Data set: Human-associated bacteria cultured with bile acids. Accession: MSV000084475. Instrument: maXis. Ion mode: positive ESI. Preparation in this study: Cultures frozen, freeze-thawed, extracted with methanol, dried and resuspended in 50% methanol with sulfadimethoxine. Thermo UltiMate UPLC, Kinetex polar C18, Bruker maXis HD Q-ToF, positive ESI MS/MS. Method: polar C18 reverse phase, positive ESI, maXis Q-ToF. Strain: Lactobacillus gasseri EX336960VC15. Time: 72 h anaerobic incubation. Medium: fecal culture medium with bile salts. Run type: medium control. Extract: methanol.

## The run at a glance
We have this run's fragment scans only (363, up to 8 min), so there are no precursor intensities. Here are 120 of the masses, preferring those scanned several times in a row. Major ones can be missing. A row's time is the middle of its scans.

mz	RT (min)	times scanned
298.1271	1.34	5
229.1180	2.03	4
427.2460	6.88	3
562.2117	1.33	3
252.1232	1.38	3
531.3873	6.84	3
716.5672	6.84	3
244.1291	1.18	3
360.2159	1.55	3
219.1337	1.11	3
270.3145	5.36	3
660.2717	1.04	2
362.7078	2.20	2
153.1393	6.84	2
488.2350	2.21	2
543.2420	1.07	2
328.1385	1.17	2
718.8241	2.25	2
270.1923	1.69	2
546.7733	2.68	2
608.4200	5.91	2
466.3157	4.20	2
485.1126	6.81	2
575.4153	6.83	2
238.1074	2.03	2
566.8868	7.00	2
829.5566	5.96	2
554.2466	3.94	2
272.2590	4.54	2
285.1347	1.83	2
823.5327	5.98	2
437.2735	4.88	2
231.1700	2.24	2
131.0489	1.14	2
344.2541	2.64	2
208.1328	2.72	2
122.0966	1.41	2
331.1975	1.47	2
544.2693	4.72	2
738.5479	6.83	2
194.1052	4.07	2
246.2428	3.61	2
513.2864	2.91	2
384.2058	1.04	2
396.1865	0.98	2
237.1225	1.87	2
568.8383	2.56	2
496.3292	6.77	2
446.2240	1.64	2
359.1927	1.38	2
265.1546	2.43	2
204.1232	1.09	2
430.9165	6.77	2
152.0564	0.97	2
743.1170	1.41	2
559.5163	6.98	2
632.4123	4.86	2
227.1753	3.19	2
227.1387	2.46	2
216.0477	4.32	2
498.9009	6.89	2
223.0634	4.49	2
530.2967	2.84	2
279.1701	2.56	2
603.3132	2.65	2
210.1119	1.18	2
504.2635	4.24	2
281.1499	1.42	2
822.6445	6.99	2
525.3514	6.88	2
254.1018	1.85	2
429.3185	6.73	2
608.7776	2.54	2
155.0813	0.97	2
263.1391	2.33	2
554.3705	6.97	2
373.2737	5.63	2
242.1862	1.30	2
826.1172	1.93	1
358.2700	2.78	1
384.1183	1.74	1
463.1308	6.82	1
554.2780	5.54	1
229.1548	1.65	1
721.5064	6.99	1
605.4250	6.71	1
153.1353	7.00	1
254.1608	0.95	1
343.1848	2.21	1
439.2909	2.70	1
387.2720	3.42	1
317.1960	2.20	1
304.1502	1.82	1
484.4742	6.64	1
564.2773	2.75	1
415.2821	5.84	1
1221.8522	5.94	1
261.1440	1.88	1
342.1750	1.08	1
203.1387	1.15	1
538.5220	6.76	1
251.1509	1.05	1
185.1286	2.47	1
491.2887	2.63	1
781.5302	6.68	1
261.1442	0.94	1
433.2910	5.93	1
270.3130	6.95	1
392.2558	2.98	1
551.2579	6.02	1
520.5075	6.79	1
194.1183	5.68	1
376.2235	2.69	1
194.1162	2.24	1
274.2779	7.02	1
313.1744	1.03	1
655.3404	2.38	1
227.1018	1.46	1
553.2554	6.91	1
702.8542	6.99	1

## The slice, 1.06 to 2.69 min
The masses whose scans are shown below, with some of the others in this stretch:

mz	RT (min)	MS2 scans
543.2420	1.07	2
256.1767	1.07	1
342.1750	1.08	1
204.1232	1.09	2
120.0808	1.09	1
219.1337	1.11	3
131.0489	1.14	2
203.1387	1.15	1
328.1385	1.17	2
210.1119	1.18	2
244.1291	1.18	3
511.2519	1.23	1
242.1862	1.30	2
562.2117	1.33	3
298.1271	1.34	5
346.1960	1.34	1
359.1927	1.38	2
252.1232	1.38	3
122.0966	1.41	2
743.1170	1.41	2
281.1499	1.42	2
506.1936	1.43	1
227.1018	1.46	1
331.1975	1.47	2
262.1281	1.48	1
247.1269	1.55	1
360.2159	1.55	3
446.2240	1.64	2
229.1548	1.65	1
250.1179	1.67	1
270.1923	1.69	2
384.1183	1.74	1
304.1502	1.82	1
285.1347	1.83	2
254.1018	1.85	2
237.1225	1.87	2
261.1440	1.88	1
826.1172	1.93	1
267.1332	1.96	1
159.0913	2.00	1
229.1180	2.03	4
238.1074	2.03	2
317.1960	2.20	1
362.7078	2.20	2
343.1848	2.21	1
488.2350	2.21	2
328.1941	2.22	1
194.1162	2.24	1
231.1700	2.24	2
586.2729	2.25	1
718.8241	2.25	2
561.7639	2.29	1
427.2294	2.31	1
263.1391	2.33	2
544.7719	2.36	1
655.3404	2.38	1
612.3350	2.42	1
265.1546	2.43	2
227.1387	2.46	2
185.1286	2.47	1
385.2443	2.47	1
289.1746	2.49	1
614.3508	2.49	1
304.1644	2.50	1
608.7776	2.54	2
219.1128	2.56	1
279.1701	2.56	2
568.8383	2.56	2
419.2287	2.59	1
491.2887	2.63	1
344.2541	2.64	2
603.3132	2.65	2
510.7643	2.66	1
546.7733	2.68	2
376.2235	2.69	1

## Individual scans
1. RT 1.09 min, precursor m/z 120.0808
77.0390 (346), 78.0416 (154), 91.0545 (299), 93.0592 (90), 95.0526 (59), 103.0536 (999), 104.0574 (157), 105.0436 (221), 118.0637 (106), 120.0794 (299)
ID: Composition C8H10N+; not identified further. A better scan would help confirm this.
Annotated peaks: 77.0390 C6H5+; 91.0545 C7H7+; 103.0536 C8H7+; 120.0794 C8H10N+ precursor

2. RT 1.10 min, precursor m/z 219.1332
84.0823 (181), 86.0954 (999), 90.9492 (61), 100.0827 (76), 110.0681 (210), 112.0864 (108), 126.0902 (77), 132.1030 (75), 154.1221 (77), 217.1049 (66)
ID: Composition C9H19N2O4+; not identified further. A better scan would help confirm this.

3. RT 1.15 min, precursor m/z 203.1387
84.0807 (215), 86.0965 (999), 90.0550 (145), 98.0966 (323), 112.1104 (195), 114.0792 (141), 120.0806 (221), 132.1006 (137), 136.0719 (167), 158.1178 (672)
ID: Likely formula C9H18N2O3 ([M+H]+, ion C9H19N2O3+). Class: Carboxylic acids and derivatives.
Annotated peaks: 84.0807 C5H10N+; 86.0965 C5H12N+; 90.0550 C3H8NO2+; 98.0966 C6H12N+; 120.0806 C8H10N+; 158.1178 C8H16NO2+

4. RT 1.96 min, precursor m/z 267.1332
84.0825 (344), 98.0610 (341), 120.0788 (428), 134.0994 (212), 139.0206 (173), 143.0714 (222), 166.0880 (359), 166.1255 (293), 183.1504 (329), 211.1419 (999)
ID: Best ion formula, uncertain: C13H19N2O4+. A better scan would help confirm this. Much of the strong signal is not assigned to this ion.

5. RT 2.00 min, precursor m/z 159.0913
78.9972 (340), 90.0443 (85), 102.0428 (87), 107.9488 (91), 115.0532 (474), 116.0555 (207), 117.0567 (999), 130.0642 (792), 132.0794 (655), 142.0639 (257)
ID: Tentatively 1,5-Naphthalenediamine, Nc1cccc2c(N)cccc12 (C10H10N2, [M+H]+). A better scan would help confirm this.
Annotated peaks: 115.0532 C9H7+; 117.0567 C8H7N+•; 130.0642 C9H8N+
Possible structures for C10H10N2 [M+H]+ (probability): 0.51 1,5-Naphthalenediamine, Nc1cccc2c(N)cccc12; 0.09 2-methyl-8-quinolinamine, Cc1ccc2cccc(N)c2n1; 0.40 not listed

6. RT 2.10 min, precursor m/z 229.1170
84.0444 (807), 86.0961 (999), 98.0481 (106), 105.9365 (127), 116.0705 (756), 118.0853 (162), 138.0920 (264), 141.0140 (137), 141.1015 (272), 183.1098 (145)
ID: Best ion formula, uncertain: C10H17N2O4+. A better scan would help confirm this.
Annotated peaks: 84.0444 C4H6NO+; 86.0961 C5H12N+; 116.0705 C5H10NO2+; 118.0853 C5H12NO2+; 138.0920 C8H12NO+; 141.1015 C7H13N2O+

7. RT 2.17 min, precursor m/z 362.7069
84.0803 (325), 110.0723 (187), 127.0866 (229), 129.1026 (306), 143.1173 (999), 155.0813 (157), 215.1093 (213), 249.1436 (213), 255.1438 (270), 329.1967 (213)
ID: Small ions: 129.1026 C6H13N2O+, 84.0803 C5H10N+. Commonly read as 84.0803 (lysine or pipecolate immonium), though other structures fit.

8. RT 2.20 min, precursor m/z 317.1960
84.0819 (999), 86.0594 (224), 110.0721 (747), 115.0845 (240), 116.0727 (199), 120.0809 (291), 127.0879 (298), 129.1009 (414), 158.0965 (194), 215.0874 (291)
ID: Small ions: 158.0965 C11H12N+, 120.0809 C8H10N+, 86.0594 C4H8NO+. Commonly read as 120.0809 (phenylalanine immonium), though other structures fit.

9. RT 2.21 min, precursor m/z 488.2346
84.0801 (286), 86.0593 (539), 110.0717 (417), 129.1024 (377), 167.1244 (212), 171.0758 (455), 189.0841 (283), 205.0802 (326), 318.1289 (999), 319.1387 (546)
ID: Best ion formula, uncertain: C20H34N5O9+.
Annotated peaks: 84.0801 C5H10N+; 86.0593 C4H8NO+; 110.0717 C5H8N3+; 129.1024 C6H13N2O+; 171.0758 C7H11N2O3+; 318.1289 C12H20N3O7+; 319.1387 C14H23O8+
Possible structures for C20H33N5O9 [M+H]+ (probability): 0.47 Ac-SDKP, CC(=O)NC(CO)C(=O)NC(CC(=O)O)C(=O)NC(CCCCN)C(=O)N1CCCC1C(=O)O; 0.53 not listed

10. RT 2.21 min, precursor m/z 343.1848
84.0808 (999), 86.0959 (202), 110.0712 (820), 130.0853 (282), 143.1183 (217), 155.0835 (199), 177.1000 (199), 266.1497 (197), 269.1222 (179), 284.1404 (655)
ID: Small ions: 143.1183 C7H15N2O+, 86.0959 C5H12N+, 84.0808 C5H10N+. Commonly read as 86.0959 (leucine or isoleucine immonium), 84.0808 (lysine or pipecolate immonium), though other structures fit.

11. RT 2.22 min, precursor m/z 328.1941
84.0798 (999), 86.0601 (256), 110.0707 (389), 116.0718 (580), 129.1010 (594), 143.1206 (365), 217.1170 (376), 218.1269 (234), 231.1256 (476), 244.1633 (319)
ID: Small ions: 110.0707 C5H8N3+, 86.0601 C4H8NO+, 84.0798 C5H10N+. Commonly read as 110.0707 (histidine immonium), 84.0798 (lysine or pipecolate immonium), though other structures fit.

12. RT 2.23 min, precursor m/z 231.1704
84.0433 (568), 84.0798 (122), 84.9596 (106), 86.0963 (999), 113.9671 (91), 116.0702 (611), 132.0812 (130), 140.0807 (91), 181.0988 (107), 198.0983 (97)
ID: Likely formula C11H22N2O3 ([M+H]+, ion C11H23N2O3+). Class: Carboxylic acids and derivatives.
Annotated peaks: 84.0798 C5H10N+; 86.0963 C5H12N+; 116.0702 C5H10NO2+; 132.0812 C9H10N+

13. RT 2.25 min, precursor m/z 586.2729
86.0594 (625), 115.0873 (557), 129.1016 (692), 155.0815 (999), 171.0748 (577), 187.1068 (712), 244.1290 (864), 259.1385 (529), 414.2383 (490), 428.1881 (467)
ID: Small ions: 115.0873 C5H11N2O+, 86.0594 C4H8NO+.

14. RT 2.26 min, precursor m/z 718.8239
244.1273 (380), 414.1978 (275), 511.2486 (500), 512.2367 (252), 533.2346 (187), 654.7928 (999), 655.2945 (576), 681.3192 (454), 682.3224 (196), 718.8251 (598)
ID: Unassigned.

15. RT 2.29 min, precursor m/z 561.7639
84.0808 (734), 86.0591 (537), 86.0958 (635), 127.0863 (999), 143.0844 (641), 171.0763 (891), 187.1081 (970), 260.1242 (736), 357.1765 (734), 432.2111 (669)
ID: Small ions: 171.0763 C7H11N2O3+, 86.0958 C5H12N+, 86.0591 C4H8NO+, 84.0808 C5H10N+. Commonly read as 86.0958 (leucine or isoleucine immonium), 84.0808 (lysine or pipecolate immonium), though other structures fit.

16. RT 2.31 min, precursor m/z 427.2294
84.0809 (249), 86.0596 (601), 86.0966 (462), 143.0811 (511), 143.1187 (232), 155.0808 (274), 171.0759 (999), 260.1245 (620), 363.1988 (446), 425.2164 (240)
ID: Small ions: 171.0759 C7H11N2O3+, 143.1187 C7H15N2O+, 143.0811 C6H11N2O2+, 86.0966 C5H12N+, 86.0596 C4H8NO+, 84.0809 C5H10N+. Commonly read as 86.0966 (leucine or isoleucine immonium), 84.0809 (lysine or pipecolate immonium), though other structures fit.

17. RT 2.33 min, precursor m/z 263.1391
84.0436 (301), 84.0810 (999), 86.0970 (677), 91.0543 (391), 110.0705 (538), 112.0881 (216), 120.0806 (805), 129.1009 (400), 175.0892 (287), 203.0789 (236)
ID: Likely formula C14H18N2O3 ([M+H]+, ion C14H19N2O3+).
Annotated peaks: 84.0436 C4H6NO+; 84.0810 C5H10N+; 86.0970 C5H12N+; 91.0543 C7H7+; 120.0806 C8H10N+

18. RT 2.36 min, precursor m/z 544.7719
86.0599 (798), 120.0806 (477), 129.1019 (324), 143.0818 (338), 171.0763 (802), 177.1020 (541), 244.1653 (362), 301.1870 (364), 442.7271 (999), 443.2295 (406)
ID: Small ions: 171.0763 C7H11N2O3+, 120.0806 C8H10N+, 86.0599 C4H8NO+. Commonly read as 120.0806 (phenylalanine immonium), though other structures fit.

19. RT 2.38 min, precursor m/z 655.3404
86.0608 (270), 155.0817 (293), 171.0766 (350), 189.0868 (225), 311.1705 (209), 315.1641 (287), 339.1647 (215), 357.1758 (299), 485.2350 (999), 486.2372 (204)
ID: Best ion formula, uncertain: C28H47N8O10+.
Annotated peaks: 86.0608 C4H8NO+; 155.0817 C7H11N2O2+; 171.0766 C7H11N2O3+; 189.0868 C7H13N2O4+; 485.2350 C20H33N6O8+

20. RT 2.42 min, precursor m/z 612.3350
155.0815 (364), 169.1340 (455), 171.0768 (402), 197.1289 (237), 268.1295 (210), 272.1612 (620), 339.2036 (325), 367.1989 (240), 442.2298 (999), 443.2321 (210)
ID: Best ion formula, uncertain: C27H46N7O9+.
Annotated peaks: 155.0815 C7H11N2O2+; 169.1340 C9H17N2O+; 171.0768 C7H11N2O3+; 197.1289 C10H17N2O2+; 339.2036 C16H27N4O4+; 442.2298 C19H32N5O7+

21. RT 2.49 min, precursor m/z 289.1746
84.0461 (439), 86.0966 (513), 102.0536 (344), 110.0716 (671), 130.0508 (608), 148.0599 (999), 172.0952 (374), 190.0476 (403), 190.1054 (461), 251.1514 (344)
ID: Best ion formula, uncertain: C13H25N2O5+.

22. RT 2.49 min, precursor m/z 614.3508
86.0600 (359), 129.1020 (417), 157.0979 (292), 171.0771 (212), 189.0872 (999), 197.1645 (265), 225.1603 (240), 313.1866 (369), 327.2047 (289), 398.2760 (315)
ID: Likely formula C27H47N7O9 ([M+H]+, ion C27H48N7O9+).
Annotated peaks: 86.0600 C4H8NO+; 129.1020 C6H13N2O+; 157.0979 C7H13N2O2+; 171.0771 C7H11N2O3+; 197.1645 C11H21N2O+; 225.1603 C12H21N2O2+

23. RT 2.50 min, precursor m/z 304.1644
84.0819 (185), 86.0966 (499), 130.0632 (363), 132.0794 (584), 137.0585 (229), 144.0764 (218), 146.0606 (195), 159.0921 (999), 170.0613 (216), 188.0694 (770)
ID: Tentatively Val-trp, CC(C)C(N)C(=O)NC(Cc1c[nH]c2ccccc12)C(=O)O or a related isomer (C16H21N3O3, [M+H]+). Class: Carboxylic acids and derivatives. A better scan would help confirm this.
Annotated peaks: 86.0966 C5H12N+; 137.0585 C6H7N3O+•; 144.0764 C5H10N3O2+; 146.0606 C9H8NO+; 159.0921 C10H11N2+

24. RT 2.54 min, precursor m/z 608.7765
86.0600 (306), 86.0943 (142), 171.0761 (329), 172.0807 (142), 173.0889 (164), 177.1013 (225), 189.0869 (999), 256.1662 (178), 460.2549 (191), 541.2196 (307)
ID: Small ions: 171.0761 C7H11N2O3+, 86.0600 C4H8NO+.

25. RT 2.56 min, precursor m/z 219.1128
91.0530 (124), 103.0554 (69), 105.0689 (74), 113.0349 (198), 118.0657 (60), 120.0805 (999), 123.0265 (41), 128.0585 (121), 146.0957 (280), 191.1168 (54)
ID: Likely formula C12H14N2O2 ([M+H]+, ion C12H15N2O2+). Class: Carboxylic acids and derivatives. A better scan would help confirm this.
Annotated peaks: 105.0689 C8H9+; 113.0349 C4H5N2O2+; 118.0657 C8H8N+; 120.0805 C8H10N+; 146.0957 C10H12N+; 191.1168 C11H15N2O+
Possible structures for C12H14N2O2 [M+H]+ (probability): 0.47 Cyclo(L-Phe-Ala), CC1NC(=O)C(Cc2ccccc2)NC1=O; 0.53 not listed

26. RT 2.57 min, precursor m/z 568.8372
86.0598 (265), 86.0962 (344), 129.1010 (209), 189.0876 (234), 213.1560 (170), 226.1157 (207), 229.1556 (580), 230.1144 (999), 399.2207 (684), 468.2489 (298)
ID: Small ions: 86.0962 C5H12N+, 86.0598 C4H8NO+. Commonly read as 86.0962 (leucine or isoleucine immonium), though other structures fit.

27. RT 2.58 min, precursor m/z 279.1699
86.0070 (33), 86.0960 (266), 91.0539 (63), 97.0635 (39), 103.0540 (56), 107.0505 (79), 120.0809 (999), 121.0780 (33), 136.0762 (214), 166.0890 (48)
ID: Likely H-Ile-Phe, CCC(C)C(N)C(=O)NC(Cc1ccccc1)C(=O)O or a close isomer (C15H22N2O3, [M+H]+). Class: Carboxylic acids and derivatives.
Annotated peaks: 86.0960 C5H12N+; 91.0539 C7H7+; 103.0540 C8H7+; 120.0809 C8H10N+; 136.0762 C8H10NO+

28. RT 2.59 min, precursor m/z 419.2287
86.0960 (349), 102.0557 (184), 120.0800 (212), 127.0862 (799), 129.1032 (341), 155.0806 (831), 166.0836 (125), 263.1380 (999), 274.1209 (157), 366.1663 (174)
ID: Best ion formula, uncertain: C21H31N4O5+.
Annotated peaks: 86.0960 C5H12N+; 102.0557 C4H8NO2+; 120.0800 C8H10N+; 127.0862 C6H11N2O+; 129.1032 C6H13N2O+; 155.0806 C7H11N2O2+; 263.1380 C14H19N2O3+; 274.1209 C16H18O4+•

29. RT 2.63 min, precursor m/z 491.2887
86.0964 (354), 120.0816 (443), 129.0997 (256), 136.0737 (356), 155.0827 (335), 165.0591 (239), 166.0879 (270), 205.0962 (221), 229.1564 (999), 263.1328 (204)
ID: Best ion formula, uncertain: C25H39N4O6+. A better scan would help confirm this.
Annotated peaks: 86.0964 C5H12N+; 120.0816 C8H10N+; 205.0962 C11H13N2O2+; 229.1564 C14H19N3+•
Possible structures for C25H38N4O6 [M+H]+ (probability): 0.16 tyrosyl-l-valyl-l-prolyl-l-leucine, CC(C)CC(NC(=O)C1CCCN1C(=O)C(NC(=O)C(N)Cc1ccc(O)cc1)C(C)C)C(=O)O; 0.84 not listed

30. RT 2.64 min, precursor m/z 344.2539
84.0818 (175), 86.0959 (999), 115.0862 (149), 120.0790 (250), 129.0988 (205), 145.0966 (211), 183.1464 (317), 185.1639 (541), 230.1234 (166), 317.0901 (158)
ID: Best ion formula, uncertain: C17H34N3O4+.

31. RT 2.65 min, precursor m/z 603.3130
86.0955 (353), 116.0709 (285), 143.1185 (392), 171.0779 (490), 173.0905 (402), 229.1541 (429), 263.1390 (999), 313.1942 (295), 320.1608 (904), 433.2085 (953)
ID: Likely formula C29H42N6O8 ([M+H]+, ion C29H43N6O8+). Class: Carboxylic acids and derivatives. A better scan would help confirm this.
Annotated peaks: 86.0955 C5H12N+; 116.0709 C5H10NO2+; 143.1185 C7H15N2O+; 229.1541 C11H21N2O3+; 263.1390 C14H19N2O3+; 313.1942 C24H25+; 320.1608 C16H22N3O4+; 433.2085 C21H29N4O6+

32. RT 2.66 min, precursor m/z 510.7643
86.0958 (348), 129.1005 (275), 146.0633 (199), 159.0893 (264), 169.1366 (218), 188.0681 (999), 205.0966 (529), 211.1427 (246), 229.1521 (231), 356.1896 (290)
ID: Small ions: 86.0958 C5H12N+. Commonly read as 86.0958 (leucine or isoleucine immonium), though other structures fit.

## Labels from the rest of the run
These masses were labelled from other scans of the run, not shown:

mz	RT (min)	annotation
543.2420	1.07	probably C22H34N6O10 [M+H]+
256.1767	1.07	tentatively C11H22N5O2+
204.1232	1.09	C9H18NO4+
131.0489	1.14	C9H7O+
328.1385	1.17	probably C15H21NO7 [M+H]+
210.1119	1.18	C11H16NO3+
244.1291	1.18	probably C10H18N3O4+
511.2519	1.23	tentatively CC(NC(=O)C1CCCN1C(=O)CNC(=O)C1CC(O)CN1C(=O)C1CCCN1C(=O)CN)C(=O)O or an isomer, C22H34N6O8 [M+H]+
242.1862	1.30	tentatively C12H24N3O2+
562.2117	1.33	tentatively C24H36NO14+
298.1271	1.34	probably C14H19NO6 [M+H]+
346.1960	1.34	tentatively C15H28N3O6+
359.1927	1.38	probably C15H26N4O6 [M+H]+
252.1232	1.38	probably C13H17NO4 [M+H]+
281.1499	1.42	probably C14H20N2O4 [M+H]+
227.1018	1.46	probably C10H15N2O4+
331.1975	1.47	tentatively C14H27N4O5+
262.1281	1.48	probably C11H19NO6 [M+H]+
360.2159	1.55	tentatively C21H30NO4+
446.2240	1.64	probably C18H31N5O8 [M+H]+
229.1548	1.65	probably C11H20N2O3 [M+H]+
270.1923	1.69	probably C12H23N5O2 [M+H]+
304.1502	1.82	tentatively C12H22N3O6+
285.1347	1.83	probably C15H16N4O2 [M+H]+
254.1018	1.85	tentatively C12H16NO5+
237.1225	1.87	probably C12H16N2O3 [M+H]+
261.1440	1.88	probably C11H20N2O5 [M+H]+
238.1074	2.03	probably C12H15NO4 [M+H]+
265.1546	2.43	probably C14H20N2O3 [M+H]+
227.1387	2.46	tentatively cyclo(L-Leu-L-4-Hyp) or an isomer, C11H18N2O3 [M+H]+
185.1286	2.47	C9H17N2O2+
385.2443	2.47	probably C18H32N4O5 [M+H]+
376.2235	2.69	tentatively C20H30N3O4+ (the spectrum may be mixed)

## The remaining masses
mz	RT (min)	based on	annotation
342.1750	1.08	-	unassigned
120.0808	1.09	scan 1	probably C8H10N+
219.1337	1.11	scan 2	probably C9H19N2O4+
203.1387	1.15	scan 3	probably C9H18N2O3 [M+H]+
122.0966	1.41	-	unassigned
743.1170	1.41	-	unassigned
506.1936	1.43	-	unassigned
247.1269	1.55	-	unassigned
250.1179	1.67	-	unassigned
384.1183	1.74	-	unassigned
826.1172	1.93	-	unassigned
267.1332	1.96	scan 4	tentatively C13H19N2O4+ (the spectrum may be mixed)
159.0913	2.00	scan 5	tentatively 1,5-Naphthalenediamine, C10H10N2 [M+H]+, usually a lab contaminant
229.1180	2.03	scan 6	tentatively C10H17N2O4+
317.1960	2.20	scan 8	unassigned
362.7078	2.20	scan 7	unassigned
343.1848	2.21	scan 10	unassigned
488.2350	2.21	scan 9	tentatively C20H34N5O9+
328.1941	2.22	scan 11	unassigned
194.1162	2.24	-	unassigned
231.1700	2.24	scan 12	probably C11H22N2O3 [M+H]+
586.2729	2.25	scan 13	unassigned
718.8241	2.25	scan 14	unassigned
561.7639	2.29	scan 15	unassigned
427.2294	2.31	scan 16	unassigned
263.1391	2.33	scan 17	probably C14H18N2O3 [M+H]+
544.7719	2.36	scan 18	unassigned
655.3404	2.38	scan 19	tentatively C28H47N8O10+
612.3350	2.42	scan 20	tentatively C27H46N7O9+
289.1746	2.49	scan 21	tentatively C13H25N2O5+
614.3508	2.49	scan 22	probably C27H47N7O9 [M+H]+
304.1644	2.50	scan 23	tentatively Val-trp or an isomer, C16H21N3O3 [M+H]+
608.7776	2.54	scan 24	unassigned
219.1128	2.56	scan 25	probably C12H14N2O2 [M+H]+
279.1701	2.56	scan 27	likely H-Ile-Phe or an isomer, C15H22N2O3 [M+H]+
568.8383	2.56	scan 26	unassigned
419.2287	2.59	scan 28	tentatively C21H31N4O5+
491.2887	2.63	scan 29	tentatively C25H39N4O6+
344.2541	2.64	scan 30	tentatively C17H34N3O4+
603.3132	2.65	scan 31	probably C29H42N6O8 [M+H]+
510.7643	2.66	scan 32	unassigned
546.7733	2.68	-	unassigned